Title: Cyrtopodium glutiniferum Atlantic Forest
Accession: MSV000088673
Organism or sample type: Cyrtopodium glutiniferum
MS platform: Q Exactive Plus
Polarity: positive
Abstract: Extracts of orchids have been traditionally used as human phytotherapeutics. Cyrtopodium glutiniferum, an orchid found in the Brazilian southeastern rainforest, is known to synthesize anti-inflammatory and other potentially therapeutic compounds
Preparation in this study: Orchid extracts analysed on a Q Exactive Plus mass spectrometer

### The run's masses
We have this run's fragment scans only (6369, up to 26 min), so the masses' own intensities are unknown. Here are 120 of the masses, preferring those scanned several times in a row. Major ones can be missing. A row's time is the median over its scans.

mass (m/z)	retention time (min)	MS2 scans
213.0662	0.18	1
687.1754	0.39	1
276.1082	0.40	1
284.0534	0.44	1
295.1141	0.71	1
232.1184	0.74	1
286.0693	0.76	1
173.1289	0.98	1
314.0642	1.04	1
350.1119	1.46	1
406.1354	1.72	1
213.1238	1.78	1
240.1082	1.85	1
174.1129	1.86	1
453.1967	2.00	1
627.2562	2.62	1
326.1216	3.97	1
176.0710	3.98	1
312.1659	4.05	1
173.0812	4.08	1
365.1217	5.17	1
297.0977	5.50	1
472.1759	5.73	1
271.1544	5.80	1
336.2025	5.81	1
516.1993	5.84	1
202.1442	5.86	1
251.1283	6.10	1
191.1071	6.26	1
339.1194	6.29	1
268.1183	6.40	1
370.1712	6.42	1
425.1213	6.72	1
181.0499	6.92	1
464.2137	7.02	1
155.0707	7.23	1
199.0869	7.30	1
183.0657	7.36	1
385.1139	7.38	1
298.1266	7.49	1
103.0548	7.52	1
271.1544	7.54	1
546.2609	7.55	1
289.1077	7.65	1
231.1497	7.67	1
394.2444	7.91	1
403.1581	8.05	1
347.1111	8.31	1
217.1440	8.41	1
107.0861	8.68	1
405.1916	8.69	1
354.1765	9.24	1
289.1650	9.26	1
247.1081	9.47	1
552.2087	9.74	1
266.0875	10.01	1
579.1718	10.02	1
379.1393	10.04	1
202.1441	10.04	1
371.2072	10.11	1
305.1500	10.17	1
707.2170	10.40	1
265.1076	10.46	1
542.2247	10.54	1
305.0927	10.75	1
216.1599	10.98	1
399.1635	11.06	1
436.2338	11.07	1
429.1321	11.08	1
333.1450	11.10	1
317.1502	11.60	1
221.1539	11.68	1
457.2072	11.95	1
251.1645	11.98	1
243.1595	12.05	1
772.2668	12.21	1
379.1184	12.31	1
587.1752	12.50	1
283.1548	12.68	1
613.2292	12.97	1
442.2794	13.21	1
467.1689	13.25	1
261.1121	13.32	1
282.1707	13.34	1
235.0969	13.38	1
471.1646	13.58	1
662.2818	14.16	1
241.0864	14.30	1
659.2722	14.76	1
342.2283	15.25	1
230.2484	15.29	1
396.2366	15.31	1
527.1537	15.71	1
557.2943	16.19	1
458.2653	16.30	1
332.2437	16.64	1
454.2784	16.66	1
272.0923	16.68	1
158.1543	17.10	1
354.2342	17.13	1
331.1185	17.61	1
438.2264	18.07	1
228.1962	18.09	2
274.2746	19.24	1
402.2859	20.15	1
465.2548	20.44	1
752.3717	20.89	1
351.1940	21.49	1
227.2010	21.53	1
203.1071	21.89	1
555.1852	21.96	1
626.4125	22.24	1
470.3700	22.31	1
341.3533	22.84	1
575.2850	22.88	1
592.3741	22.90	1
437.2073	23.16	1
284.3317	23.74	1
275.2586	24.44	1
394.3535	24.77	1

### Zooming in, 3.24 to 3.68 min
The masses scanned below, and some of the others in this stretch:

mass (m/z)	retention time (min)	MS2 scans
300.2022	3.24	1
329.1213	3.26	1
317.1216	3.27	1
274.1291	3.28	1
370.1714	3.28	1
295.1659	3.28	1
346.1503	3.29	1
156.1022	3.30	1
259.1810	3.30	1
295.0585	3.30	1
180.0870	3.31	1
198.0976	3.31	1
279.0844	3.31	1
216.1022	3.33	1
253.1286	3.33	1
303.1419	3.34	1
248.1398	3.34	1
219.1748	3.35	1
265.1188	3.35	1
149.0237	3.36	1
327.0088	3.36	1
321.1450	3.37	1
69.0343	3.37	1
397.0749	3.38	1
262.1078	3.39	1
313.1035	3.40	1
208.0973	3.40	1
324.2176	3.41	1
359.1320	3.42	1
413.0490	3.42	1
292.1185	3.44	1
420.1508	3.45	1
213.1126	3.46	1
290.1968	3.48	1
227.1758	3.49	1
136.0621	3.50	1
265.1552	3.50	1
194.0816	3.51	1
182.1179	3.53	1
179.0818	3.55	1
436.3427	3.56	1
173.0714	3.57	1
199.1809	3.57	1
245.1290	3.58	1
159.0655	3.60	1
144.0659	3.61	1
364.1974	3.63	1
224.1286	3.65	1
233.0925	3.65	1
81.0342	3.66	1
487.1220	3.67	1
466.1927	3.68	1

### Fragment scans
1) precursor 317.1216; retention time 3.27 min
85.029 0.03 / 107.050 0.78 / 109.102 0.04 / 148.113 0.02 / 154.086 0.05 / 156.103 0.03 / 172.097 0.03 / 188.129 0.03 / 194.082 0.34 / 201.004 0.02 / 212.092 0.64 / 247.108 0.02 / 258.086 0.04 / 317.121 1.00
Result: Ion formula probably C12H22NaO8+. This ion alone may not settle the call.

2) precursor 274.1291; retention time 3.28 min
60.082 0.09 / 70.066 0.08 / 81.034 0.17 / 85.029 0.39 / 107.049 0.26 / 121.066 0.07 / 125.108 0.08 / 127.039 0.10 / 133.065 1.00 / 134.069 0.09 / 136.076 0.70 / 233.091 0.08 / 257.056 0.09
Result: The ion is C12H20NO6+.
Peak formulas, by exact mass: 133.065: C9H9O+; 127.039: C6H7O3+; 121.066: C8H9O+; 107.049: C7H7O+; 85.029: C4H5O2+; 81.034: C5H5O+

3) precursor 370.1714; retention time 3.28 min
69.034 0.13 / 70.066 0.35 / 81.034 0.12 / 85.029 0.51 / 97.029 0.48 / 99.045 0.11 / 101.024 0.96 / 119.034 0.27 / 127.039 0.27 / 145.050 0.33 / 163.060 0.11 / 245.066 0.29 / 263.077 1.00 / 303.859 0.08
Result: The ion is C14H28NO10+.
Peak formulas, by exact mass: 163.060: C6H11O5+; 145.050: C6H9O4+; 127.039: C6H7O3+; 119.034: C4H7O4+; 101.024: C4H5O3+; 99.045: C5H7O2+; 97.029: C5H5O2+; 85.029: C4H5O2+; 81.034: C5H5O+; 69.034: C4H5O+

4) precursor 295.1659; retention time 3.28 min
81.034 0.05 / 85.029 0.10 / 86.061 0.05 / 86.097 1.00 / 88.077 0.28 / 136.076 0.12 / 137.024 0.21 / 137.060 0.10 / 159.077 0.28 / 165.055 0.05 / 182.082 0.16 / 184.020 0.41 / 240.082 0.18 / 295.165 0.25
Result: [M+H]+ of C15H22N2O4; probably H-Leu-Tyr-OH, CC(C)CC(N)C(=O)NC(Cc1ccc(O)cc1)C(=O)O or a near isomer.
Peak formulas, by exact mass: 295.165: C15H23N2O4+ precursor; 182.082: C9H12NO3+; 165.055: C9H9O3+; 159.077: C6H11N2O3+; 137.060: C8H9O2+; 137.024: C7H5O3+; 136.076: C8H10NO+; 88.077: C4H10NO+; 86.097: C5H12N+; 86.061: C4H8NO+; 85.029: C4H5O2+; 81.034: C5H5O+
Possible structures for C15H22N2O4 [M+H]+ (probability): H-Leu-Tyr-OH, CC(C)CC(N)C(=O)NC(Cc1ccc(O)cc1)C(=O)O (0.27); Ile-Tyr, CCC(C)C(N)C(=O)NC(Cc1ccc(O)cc1)C(=O)O (0.08); none of these (0.65)

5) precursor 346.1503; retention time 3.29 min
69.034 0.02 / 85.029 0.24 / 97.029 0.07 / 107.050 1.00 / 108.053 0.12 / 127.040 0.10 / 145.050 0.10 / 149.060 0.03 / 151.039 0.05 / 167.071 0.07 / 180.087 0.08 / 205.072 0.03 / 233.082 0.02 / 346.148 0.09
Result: [M+NH4]+ of C15H20O8; a weak lead is O=C(O)CCc1ccc(OC2OC(CO)C(O)C(O)C2O)cc1 or something close to it.
Peak formulas, by exact mass: 346.148: C15H24NO8+ precursor; 180.087: C6H14NO5+; 167.071: C9H11O3+; 151.039: C8H7O3+; 145.050: C6H9O4+; 127.040: C6H7O3+; 107.050: C7H7O+; 97.029: C5H5O2+; 85.029: C4H5O2+

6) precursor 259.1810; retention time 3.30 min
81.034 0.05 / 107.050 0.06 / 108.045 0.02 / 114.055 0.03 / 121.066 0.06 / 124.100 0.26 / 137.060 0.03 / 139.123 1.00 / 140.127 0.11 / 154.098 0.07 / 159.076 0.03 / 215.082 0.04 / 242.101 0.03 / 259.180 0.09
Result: Ion formula probably C16H23N2O+.
Peak formulas, by exact mass: 259.180: C16H23N2O+ precursor; 139.123: C8H15N2+; 121.066: C8H9O+; 107.050: C7H7O+; 81.034: C5H5O+

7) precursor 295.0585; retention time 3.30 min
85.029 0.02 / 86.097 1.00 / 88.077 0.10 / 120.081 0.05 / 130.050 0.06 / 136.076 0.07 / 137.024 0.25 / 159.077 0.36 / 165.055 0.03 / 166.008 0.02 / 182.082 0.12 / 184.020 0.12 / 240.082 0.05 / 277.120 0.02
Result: Fragments with one fitting formula: 159.077 C6H11N2O3+, 130.050 C5H8NO3+, 88.077 C4H10NO+, 86.097 C5H12N+.

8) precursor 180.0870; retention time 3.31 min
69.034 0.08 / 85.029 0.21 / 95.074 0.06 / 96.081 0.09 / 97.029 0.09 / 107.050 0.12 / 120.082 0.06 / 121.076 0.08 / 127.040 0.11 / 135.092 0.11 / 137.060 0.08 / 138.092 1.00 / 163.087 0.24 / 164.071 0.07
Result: Ion formula probably C6H14NO5+. Much of the strong signal is not assigned to this ion.

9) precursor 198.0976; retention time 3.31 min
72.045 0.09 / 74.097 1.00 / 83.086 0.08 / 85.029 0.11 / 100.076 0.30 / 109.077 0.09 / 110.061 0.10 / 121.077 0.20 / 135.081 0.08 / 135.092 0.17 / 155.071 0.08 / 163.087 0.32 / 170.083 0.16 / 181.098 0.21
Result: Ion formula probably C6H16NO6+.
Peak formulas, by exact mass: 85.029: C4H5O2+

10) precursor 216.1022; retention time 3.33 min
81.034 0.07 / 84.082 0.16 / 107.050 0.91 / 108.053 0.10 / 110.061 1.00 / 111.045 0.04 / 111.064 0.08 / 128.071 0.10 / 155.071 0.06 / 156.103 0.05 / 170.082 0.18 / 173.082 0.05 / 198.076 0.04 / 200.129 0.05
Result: Likely formula C13H13NO2 ([M+H]+, ion C13H14NO2+).
Peak formulas, by exact mass: 128.071: C6H10NO2+; 111.045: C6H7O2+; 110.061: C6H8NO+; 107.050: C7H7O+; 84.082: C5H10N+; 81.034: C5H5O+

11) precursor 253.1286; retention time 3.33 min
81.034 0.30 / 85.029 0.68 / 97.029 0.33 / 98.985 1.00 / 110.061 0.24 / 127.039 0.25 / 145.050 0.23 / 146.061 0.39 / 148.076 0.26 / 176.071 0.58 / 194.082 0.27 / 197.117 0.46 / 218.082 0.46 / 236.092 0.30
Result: Likely formula C10H20O7 ([M+H]+, ion C10H21O7+). Much of the strong signal is not assigned to this ion.

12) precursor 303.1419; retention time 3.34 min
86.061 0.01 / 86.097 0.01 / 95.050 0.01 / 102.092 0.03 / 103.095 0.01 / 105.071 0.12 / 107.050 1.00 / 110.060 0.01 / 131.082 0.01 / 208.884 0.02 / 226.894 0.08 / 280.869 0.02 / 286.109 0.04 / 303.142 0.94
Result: Fragments with one fitting formula: 107.050 C7H7O+, 105.071 C8H9+. Formula candidates: C18H23O2S+, score 0.41; C12H24NaO7+, score 0.13.

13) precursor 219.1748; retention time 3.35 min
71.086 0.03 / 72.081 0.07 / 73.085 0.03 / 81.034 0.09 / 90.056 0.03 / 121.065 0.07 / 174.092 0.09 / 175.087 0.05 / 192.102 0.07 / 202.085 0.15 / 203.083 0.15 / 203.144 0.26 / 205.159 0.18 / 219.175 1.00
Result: Ion formula probably C15H23O+.

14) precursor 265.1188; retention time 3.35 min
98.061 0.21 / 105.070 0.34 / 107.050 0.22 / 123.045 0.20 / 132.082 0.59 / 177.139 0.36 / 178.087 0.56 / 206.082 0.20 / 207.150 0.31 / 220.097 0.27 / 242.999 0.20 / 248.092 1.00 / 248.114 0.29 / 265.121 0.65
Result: Precursor loses NH3 to 248.092, CH3NO to 220.097. Fragments with one fitting formula: 132.082 C9H10N+, 123.045 C7H7O2+, 107.050 C7H7O+, 105.070 C8H9+, 98.061 C5H8NO+.

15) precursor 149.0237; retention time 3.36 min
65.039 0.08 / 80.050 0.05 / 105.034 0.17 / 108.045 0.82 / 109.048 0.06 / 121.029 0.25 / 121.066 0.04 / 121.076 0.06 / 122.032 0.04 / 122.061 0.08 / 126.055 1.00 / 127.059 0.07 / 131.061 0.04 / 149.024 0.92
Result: Ion formula probably C8H5O3+. This ion alone may not settle the call.

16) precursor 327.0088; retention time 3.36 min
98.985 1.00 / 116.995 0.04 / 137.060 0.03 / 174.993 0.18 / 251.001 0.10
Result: Ion formula probably C9H19Cl3O4P+.

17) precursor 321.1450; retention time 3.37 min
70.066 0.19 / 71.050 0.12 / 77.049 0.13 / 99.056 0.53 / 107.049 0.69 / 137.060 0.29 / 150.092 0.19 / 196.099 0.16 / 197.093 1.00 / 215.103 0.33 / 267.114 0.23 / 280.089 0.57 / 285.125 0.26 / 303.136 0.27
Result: Precursor loses H2O to 303.136, 2 H2O to 285.125, 3 H2O to 267.114. Fragments with one fitting formula: 150.092 C9H12NO+, 107.049 C7H7O+, 99.056 C4H7N2O+, 71.050 C4H7O+, 70.066 C4H8N+.

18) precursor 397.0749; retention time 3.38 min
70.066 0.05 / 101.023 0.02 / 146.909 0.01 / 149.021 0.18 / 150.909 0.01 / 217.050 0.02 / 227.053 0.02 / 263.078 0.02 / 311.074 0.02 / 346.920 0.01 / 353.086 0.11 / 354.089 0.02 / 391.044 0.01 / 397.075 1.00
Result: Precursor loses CO2 to 353.086. Fragments with one fitting formula: 101.023 C4H5O3+, 70.066 C4H8N+.

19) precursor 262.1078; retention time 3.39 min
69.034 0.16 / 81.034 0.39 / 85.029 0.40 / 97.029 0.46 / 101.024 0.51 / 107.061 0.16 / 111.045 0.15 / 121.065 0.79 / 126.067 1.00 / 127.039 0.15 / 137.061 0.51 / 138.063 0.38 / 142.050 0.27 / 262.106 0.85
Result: Fragments with one fitting formula: 142.050 C6H8NO3+, 137.061 C8H9O2+, 127.039 C6H7O3+, 126.067 C5H8N3O+, 121.065 C8H9O+, 111.045 C6H7O2+, 107.061 C6H7N2+, 101.024 C4H5O3+, 97.029 C5H5O2+, 85.029 C4H5O2+, 81.034 C5H5O+.

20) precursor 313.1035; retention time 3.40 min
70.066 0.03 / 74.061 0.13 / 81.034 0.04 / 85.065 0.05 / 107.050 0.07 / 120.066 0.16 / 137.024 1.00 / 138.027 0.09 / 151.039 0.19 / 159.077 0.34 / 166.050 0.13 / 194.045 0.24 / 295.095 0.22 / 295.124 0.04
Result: [M+H]+ of C13H16N2O7; a weak lead is CC(O)C(NC(=O)CNC(=O)c1cccc(O)c1O)C(=O)O or something close to it.
Peak formulas, by exact mass: 295.095: C13H15N2O6+; 166.050: C8H8NO3+; 159.077: C6H11N2O3+; 151.039: C8H7O3+; 137.024: C7H5O3+; 120.066: C4H10NO3+; 107.050: C7H7O+; 85.065: C5H9O+; 74.061: C3H8NO+
Possible structures for C13H16N2O7 [M+H]+ (probability): CC(O)C(NC(=O)CNC(=O)c1cccc(O)c1O)C(=O)O (0.34); none of these (0.66)

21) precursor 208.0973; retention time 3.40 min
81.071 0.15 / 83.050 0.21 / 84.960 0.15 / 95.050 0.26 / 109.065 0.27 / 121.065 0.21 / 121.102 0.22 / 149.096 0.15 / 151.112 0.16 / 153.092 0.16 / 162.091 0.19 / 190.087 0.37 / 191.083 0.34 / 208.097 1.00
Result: The ion is C11H14NO3+.
Peak formulas, by exact mass: 208.097: C11H14NO3+ precursor; 190.087: C11H12NO2+; 162.091: C10H12NO+; 153.092: C9H13O2+; 149.096: C10H13O+; 121.102: C9H13+; 121.065: C8H9O+; 109.065: C7H9O+; 95.050: C6H7O+; 83.050: C5H7O+; 81.071: C6H9+

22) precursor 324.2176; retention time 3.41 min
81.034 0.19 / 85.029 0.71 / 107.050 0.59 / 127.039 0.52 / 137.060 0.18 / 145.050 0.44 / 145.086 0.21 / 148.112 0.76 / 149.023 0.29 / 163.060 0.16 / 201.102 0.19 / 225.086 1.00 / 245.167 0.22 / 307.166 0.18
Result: Fragments with one fitting formula: 148.112 C10H14N+, 145.050 C6H9O4+, 127.039 C6H7O3+, 107.050 C7H7O+, 85.029 C4H5O2+, 81.034 C5H5O+.

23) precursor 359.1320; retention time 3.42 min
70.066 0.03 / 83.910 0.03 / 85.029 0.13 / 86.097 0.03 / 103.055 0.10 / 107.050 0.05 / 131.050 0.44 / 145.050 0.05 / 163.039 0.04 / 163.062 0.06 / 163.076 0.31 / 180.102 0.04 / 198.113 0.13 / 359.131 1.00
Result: Fragments with one fitting formula: 107.050 C7H7O+, 103.055 C8H7+, 86.097 C5H12N+, 85.029 C4H5O2+, 70.066 C4H8N+.

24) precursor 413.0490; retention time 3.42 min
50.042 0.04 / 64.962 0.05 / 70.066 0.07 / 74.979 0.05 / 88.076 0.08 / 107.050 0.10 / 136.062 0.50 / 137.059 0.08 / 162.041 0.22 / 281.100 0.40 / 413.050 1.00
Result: Fragments with one fitting formula: 136.062 C5H6N5+, 107.050 C7H7O+, 88.076 C4H10NO+, 70.066 C4H8N+.

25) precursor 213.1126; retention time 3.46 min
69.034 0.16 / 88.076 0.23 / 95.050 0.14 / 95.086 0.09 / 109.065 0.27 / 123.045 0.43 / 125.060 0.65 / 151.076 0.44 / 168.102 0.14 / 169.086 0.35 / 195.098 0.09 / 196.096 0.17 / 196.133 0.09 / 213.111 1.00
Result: Fragments with one fitting formula: 125.060 C7H9O2+, 123.045 C7H7O2+, 109.065 C7H9O+, 95.086 C7H11+, 95.050 C6H7O+, 88.076 C4H10NO+, 69.034 C4H5O+.

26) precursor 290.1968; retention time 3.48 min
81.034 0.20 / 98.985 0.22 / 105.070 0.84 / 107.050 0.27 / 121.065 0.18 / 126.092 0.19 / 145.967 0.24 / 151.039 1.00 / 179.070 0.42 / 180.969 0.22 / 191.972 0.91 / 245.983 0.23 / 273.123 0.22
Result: Ion formula probably C14H28NO5+.
Peak formulas, by exact mass: 151.039: C8H7O3+; 126.092: C7H12NO+; 121.065: C8H9O+; 107.050: C7H7O+; 105.070: C8H9+; 81.034: C5H5O+

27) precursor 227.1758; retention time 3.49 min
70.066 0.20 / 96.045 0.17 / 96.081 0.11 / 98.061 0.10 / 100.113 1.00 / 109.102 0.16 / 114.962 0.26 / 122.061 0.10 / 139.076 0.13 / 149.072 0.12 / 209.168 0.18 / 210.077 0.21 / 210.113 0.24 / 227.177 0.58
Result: Ion formula probably C12H23N2O2+.
Peak formulas, by exact mass: 227.177: C12H23N2O2+ precursor; 139.076: C8H11O2+; 122.061: C7H8NO+; 109.102: C8H13+; 100.113: C6H14N+; 98.061: C5H8NO+; 96.081: C6H10N+; 96.045: C5H6NO+; 70.066: C4H8N+

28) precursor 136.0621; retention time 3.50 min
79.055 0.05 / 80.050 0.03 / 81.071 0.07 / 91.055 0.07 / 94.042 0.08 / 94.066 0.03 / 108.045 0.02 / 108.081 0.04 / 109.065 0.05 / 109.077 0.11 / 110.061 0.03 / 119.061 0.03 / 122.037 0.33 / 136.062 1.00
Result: The ion is C5H6N5+.

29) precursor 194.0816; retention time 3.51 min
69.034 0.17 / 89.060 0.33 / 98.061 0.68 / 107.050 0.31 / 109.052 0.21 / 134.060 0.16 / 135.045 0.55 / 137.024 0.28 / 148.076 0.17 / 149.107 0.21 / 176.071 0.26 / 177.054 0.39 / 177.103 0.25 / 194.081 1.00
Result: The ion is C10H12NO3+.
Peak formulas, by exact mass: 194.081: C10H12NO3+ precursor; 176.071: C10H10NO2+; 148.076: C9H10NO+; 137.024: C7H5O3+; 135.045: C8H7O2+; 134.060: C8H8NO+; 107.050: C7H7O+; 98.061: C5H8NO+; 89.060: C4H9O2+; 69.034: C4H5O+

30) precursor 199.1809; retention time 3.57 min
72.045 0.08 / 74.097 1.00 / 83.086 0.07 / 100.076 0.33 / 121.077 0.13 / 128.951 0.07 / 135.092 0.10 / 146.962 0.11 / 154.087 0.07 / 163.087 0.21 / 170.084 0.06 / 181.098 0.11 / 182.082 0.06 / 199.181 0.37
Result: Likely formula C11H22N2O ([M+H]+, ion C11H23N2O+). Class: Organic carbonic acids and derivatives.
Peak formulas, by exact mass: 199.181: C11H23N2O+ precursor; 100.076: C5H10NO+; 83.086: C6H11+; 74.097: C4H12N+; 72.045: C3H6NO+
Possible structures for C11H22N2O [M+H]+ (probability): 3-cyclohexyl-1,1-diethylurea, CCN(CC)C(=O)NC1CCCCC1 (0.16); 3-(cyclopentylmethyl)-1,1-diethylurea, CCN(CC)C(=O)NCC1CCCC1 (0.05); none of these (0.79)

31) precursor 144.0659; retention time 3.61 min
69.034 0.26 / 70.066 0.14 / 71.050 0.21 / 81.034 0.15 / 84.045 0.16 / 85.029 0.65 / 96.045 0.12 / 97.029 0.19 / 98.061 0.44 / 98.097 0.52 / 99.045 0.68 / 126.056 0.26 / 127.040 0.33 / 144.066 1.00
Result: The ion is C6H10NO3+.
Peak formulas, by exact mass: 144.066: C6H10NO3+ precursor; 127.040: C6H7O3+; 126.056: C6H8NO2+; 99.045: C5H7O2+; 98.061: C5H8NO+; 97.029: C5H5O2+; 96.045: C5H6NO+; 85.029: C4H5O2+; 84.045: C4H6NO+; 81.034: C5H5O+; 71.050: C4H7O+; 70.066: C4H8N+; 69.034: C4H5O+

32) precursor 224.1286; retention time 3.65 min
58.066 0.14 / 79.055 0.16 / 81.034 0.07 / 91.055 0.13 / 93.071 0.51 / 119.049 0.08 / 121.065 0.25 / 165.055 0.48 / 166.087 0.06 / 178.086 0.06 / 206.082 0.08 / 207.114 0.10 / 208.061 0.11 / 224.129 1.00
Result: The ion is C12H18NO3+.
Peak formulas, by exact mass: 224.129: C12H18NO3+ precursor; 178.086: C10H12NO2+; 166.087: C9H12NO2+; 165.055: C9H9O3+; 121.065: C8H9O+; 119.049: C8H7O+; 93.071: C7H9+; 91.055: C7H7+; 81.034: C5H5O+; 79.055: C6H7+; 58.066: C3H8N+
Possible structures for C12H18NO3 [M]+ (probability): tyrosine betaine, C[N+](C)(C)C(Cc1ccc(O)cc1)C(=O)O (0.10); C[N+](C)(C)CC(OC(=O)O)c1ccccc1 (in silico) (0.05); none of these (0.85)

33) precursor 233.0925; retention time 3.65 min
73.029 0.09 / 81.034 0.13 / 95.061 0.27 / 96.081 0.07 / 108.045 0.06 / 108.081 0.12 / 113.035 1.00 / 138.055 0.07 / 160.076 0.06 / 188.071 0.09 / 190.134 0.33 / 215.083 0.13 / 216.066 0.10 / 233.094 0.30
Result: Likely formula C12H12N2O3 ([M+H]+, ion C12H13N2O3+).
Peak formulas, by exact mass: 233.094: C12H13N2O3+ precursor; 216.066: C12H10NO3+; 215.083: C12H11N2O2+; 188.071: C11H10NO2+; 160.076: C10H10NO+; 138.055: C7H8NO2+; 113.035: C4H5N2O2+; 108.081: C7H10N+; 108.045: C6H6NO+; 96.081: C6H10N+; 95.061: C5H7N2+; 81.034: C5H5O+; 73.029: C3H5O2+

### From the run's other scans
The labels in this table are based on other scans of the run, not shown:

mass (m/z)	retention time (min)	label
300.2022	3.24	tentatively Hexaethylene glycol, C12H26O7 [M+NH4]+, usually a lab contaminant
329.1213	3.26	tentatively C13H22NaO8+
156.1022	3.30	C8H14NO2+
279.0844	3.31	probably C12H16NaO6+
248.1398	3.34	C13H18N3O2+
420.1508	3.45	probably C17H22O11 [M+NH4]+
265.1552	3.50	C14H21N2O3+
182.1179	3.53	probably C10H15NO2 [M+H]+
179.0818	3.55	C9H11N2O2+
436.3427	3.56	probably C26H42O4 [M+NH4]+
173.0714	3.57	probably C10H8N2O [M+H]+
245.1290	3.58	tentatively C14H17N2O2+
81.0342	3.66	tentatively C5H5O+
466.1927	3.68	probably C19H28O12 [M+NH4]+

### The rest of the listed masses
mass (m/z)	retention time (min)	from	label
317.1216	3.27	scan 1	tentatively C12H22NaO8+
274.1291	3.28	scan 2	C12H20NO6+
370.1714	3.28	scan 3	C14H28NO10+
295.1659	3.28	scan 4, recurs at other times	likely H-Leu-Tyr-OH or an isomer, C15H22N2O4 [M+H]+ (perhaps background, or a peak's tail)
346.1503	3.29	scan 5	tentatively O=C(O)CCc1ccc(OC2OC(CO)C(O)C(O)C2O)cc1 or an isomer, C15H20O8 [M+NH4]+
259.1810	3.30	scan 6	tentatively C16H23N2O+
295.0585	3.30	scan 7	unknown
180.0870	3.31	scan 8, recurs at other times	tentatively C6H14NO5+ (the spectrum may be mixed) (perhaps background, or a peak's tail)
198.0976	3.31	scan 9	tentatively C6H16NO6+
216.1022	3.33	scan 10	probably C13H13NO2 [M+H]+
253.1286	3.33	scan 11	probably C10H20O7 [M+H]+ (the spectrum may be mixed)
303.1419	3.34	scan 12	unknown
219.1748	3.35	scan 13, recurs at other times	tentatively C15H23O+ (perhaps background, or a peak's tail)
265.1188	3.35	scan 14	unknown
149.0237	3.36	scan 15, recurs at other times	tentatively C8H5O3+ (perhaps background, or a peak's tail)
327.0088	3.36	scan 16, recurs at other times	tentatively C9H19Cl3O4P+ (perhaps background, or a peak's tail)
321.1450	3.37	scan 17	unknown
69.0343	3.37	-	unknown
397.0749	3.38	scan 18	unknown
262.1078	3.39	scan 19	unknown
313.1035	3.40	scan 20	tentatively CC(O)C(NC(=O)CNC(=O)c1cccc(O)c1O)C(=O)O or an isomer, C13H16N2O7 [M+H]+
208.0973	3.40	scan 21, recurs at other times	C11H14NO3+ (perhaps background, or a peak's tail)
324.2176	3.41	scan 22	unknown
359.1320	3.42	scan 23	unknown
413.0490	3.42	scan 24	unknown
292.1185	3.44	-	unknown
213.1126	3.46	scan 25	unknown
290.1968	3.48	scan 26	tentatively C14H28NO5+
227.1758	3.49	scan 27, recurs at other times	tentatively C12H23N2O2+ (perhaps background, or a peak's tail)
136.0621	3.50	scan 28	probably C5H6N5+
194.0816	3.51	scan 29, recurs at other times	C10H12NO3+ (perhaps background, or a peak's tail)
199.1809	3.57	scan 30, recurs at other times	probably C11H22N2O [M+H]+ (perhaps background, or a peak's tail)
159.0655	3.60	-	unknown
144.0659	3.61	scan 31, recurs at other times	C6H10NO3+ (perhaps background, or a peak's tail)
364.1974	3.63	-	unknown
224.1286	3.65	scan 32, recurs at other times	C12H18NO3+ (perhaps background, or a peak's tail)
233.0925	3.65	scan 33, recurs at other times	probably C12H12N2O3 [M+H]+ (perhaps background, or a peak's tail)
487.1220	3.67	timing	probably [M+K]+ of the molecule that gives 466.1927 (C19H28O12)

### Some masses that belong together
- At 3.68 min, 2 masses probably come from one molecule, C19H28O12: 466.1927 [M+NH4]+ and 487.1220 [M+K]+.